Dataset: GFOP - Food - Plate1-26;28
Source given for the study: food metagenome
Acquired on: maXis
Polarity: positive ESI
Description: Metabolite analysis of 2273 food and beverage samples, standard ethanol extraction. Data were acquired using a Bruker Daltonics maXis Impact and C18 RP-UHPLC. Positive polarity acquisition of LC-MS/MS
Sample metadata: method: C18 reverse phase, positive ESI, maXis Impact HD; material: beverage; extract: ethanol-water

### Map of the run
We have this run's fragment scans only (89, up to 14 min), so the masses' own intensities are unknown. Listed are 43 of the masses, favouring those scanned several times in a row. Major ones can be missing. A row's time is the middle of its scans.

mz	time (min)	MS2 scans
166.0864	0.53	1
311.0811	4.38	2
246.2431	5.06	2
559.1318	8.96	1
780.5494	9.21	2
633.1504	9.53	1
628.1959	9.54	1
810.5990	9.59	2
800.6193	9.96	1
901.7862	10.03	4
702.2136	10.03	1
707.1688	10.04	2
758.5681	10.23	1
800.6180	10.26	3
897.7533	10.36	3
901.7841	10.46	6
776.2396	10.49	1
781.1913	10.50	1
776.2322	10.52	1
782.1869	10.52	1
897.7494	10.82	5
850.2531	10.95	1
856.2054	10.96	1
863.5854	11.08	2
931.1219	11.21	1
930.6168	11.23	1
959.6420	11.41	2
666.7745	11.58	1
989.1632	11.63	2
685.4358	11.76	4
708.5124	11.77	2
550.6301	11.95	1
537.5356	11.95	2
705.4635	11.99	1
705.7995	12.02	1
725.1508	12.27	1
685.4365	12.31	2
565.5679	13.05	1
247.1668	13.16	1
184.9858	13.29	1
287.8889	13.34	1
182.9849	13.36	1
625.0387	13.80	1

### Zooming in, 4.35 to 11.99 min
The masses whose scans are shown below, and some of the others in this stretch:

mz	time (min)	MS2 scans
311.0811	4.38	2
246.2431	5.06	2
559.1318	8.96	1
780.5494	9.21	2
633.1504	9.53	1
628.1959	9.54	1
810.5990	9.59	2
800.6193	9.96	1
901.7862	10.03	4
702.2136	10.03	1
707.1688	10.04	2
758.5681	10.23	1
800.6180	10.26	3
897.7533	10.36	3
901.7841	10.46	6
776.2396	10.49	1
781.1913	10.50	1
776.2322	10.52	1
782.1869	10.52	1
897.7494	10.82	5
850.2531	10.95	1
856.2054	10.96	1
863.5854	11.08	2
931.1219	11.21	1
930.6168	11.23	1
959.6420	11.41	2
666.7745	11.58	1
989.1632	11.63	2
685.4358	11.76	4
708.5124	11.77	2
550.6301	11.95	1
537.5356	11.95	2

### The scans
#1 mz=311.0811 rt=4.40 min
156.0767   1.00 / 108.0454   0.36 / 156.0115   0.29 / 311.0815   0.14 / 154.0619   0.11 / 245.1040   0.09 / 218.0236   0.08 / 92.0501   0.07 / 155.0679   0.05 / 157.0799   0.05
Likely Sulfadimethoxine, COc1cc(NS(=O)(=O)c2ccc(N)cc2)nc(OC)n1 (C12H14N4O4S, [M+H]+). Confidence 0.79. Class: Benzene and substituted derivatives.
Candidates for C12H14N4O4S [M+H]+, with the chance of each:
Sulfadimethoxine, COc1cc(NS(=O)(=O)c2ccc(N)cc2)nc(OC)n1, p=0.79
sulphamoprine, COc1cc(OC)nc(NS(=O)(=O)c2ccc(N)cc2)n1, p=0.09
Sulfadoxine, COc1ncnc(NS(=O)(=O)c2ccc(N)cc2)c1OC, p=0.05
not listed, p=0.07
Fragment ions:
311.0815 C12H15N4O4S+ (precursor)
245.1040 C12H13N4O2+ (loss of H2O2S)
218.0236 C6H8N3O4S+ (*S(=O)(=O)Nc1cc(OC)nc(OC)n1)
156.0767 C6H10N3O2+ (*Nc1cc(OC)nc(OC)n1)
156.0115 C6H6NO2S+ (*S(=O)(=O)c1ccc(N)cc1)
154.0619 C6H8N3O2+ (*Nc1cc(OC)nc(OC)n1)
108.0454 C6H6NO+
92.0501 C6H6N+ (*c1ccc(N)cc1)

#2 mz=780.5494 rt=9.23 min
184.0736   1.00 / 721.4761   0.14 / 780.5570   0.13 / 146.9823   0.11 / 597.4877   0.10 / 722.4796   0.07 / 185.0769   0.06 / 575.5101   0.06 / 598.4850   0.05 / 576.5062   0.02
Tentative composition C42H80NNaO8P+. Confidence 0.62. Class: Glycerophospholipids.
Fragment ions:
780.5570 C42H80NNaO8P+ (precursor)
721.4761 C39H71NaO8P+ (loss of C3H9N)
146.9823 C2H5NaO4P+

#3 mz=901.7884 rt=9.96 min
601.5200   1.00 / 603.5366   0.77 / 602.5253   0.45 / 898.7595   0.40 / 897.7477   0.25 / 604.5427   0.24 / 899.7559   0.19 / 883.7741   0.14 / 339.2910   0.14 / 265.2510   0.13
C57H105O7+; most likely C57H104O7 as [M+H]+. No structure assigned. Confidence 0.98.
Fragment ions:
883.7741 C57H103O6+ (loss of H2O)
603.5366 C39H71O4+
601.5200 C39H69O4+
339.2910 C21H39O3+
265.2510 C18H33O+

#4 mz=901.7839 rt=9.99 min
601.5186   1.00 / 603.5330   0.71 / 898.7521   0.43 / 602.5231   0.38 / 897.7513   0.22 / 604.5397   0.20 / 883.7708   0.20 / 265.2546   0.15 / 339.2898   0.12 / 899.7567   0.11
C57H105O7+; most likely C57H104O7 as [M+H]+. No structure assigned. Confidence 0.98. Class: Glycerolipids.
Fragment ions:
883.7708 C57H103O6+ (loss of H2O)
604.5397 C39H72O4+•
603.5330 C39H71O4+
601.5186 C39H69O4+
339.2898 C21H39O3+

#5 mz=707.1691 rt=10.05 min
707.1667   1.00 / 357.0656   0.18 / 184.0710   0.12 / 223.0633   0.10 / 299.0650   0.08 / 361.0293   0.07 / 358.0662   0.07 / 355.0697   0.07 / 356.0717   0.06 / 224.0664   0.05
Reads as siloxane background ion. A better scan would help confirm this. Confidence 0.93.

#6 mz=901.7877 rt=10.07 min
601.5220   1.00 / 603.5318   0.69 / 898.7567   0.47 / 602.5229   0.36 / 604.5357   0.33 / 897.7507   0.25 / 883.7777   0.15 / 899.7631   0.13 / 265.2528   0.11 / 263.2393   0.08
C57H105O7+; most likely C57H104O7 as [M+H]+. No structure assigned. Confidence 0.98. Class: Glycerolipids.
Fragment ions:
883.7777 C57H103O6+ (loss of H2O)
603.5318 C39H71O4+
601.5220 C39H69O4+
265.2528 C18H33O+

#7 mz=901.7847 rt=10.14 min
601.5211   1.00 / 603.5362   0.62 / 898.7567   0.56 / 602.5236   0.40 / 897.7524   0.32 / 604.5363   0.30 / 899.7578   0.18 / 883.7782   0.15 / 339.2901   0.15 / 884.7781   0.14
C57H105O7+; most likely C57H104O7 as [M+H]+. No structure assigned. Confidence 0.98. Class: Glycerolipids.
Fragment ions:
884.7781 C57H104O6+•
883.7782 C57H103O6+ (loss of H2O)
603.5362 C39H71O4+
601.5211 C39H69O4+
339.2901 C21H39O3+

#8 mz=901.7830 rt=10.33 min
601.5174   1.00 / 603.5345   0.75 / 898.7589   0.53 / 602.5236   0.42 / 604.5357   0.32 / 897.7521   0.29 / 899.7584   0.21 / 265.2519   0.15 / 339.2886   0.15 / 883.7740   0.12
C57H105O7+; most likely C57H104O7 as [M+H]+. No structure assigned. Confidence 0.98. Class: Glycerolipids.
Fragment ions:
883.7740 C57H103O6+ (loss of H2O)
603.5345 C39H71O4+
601.5174 C39H69O4+
339.2886 C21H39O3+
265.2519 C18H33O+

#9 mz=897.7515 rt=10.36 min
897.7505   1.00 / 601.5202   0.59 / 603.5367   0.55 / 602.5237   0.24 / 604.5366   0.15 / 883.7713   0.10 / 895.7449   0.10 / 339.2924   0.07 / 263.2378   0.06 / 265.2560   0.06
Tentative composition C55H102NaO7+.
Fragment ions:
603.5367 C39H71O4+
263.2378 C18H31O+

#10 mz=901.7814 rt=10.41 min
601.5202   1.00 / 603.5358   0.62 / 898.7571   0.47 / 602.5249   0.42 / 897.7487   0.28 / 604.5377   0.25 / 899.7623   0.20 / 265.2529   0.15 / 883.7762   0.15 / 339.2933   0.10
C57H105O7+; most likely C57H104O7 as [M+H]+. No structure assigned. Confidence 0.98.
Fragment ions:
883.7762 C57H103O6+ (loss of H2O)
603.5358 C39H71O4+
601.5202 C39H69O4+
265.2529 C18H33O+

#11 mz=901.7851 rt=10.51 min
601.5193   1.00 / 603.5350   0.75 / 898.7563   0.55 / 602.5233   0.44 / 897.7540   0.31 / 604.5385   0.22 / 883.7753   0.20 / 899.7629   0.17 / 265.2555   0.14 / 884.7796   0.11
C57H105O7+; most likely C57H104O7 as [M+H]+. No structure assigned. Confidence 0.98. Class: Glycerolipids.
Fragment ions:
884.7796 C57H104O6+•
883.7753 C57H103O6+ (loss of H2O)
603.5350 C39H71O4+
601.5193 C39H69O4+

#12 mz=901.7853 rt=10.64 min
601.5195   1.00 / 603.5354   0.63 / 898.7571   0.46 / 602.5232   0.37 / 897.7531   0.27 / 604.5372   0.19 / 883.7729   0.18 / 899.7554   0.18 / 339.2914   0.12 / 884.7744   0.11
C57H105O7+; most likely C57H104O7 as [M+H]+. No structure assigned. Confidence 0.98. Class: Glycerolipids.
Fragment ions:
883.7729 C57H103O6+ (loss of H2O)
603.5354 C39H71O4+
601.5195 C39H69O4+
339.2914 C21H39O3+

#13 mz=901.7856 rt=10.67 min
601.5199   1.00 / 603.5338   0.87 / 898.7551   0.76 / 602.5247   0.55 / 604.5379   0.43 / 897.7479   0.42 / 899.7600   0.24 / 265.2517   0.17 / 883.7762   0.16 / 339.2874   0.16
C57H105O7+; most likely C57H104O7 as [M+H]+. No structure assigned. Confidence 0.98. Class: Glycerolipids.
Fragment ions:
883.7762 C57H103O6+ (loss of H2O)
603.5338 C39H71O4+
602.5247 C39H70O4+•
601.5199 C39H69O4+
339.2874 C21H39O3+
265.2517 C18H33O+

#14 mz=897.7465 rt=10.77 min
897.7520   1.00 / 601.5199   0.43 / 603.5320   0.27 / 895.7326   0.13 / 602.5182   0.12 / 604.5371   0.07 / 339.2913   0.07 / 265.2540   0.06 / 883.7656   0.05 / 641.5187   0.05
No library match. No formula scored well.

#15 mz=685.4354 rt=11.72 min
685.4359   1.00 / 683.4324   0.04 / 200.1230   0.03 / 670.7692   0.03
The ion is C42H63NaO4P+. This ion alone may not settle the call.

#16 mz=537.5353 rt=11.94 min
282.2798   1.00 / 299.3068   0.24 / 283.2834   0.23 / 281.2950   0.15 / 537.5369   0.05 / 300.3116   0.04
[M+H]+ of C34H68N2O2; a weak lead is N-[2-(hexadecanoylamino)ethyl]hexadecanamide, CCCCCCCCCCCCCCCC(=O)NCCNC(=O)CCCCCCCCCCCCCCC or something close to it. Confidence 0.68. Class: Fatty Acyls.
Fragment ions:
537.5369 C34H69N2O2+ (precursor)
299.3068 C18H39N2O+
282.2798 C18H36NO+
281.2950 C18H37N2+

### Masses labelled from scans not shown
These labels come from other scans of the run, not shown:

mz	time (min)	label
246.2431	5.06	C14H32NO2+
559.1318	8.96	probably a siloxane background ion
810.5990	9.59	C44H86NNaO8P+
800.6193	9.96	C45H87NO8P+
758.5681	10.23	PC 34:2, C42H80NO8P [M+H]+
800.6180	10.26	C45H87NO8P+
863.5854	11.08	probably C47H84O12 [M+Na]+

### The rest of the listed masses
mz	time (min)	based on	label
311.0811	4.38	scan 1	likely Sulfadimethoxine, C12H14N4O4S [M+H]+, often an added standard
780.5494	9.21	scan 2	tentatively C42H80NNaO8P+
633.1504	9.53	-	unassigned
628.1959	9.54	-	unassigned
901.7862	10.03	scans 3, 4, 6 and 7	probably C57H104O7 [M+H]+
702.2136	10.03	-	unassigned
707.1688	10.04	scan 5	probably a siloxane background ion
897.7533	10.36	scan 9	tentatively C55H102NaO7+
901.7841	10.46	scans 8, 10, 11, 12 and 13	probably C57H104O7 [M+H]+
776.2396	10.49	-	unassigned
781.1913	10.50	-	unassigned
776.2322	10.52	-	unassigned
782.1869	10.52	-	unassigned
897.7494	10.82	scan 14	unassigned
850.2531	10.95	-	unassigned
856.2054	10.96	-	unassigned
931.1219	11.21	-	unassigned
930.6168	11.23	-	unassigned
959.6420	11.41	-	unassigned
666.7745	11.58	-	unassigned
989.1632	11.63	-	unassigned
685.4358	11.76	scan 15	probably C42H63NaO4P+
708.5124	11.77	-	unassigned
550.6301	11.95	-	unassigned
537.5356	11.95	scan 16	tentatively N-[2-(hexadecanoylamino)ethyl]hexadecanamide or an isomer, C34H68N2O2 [M+H]+, usually a lab contaminant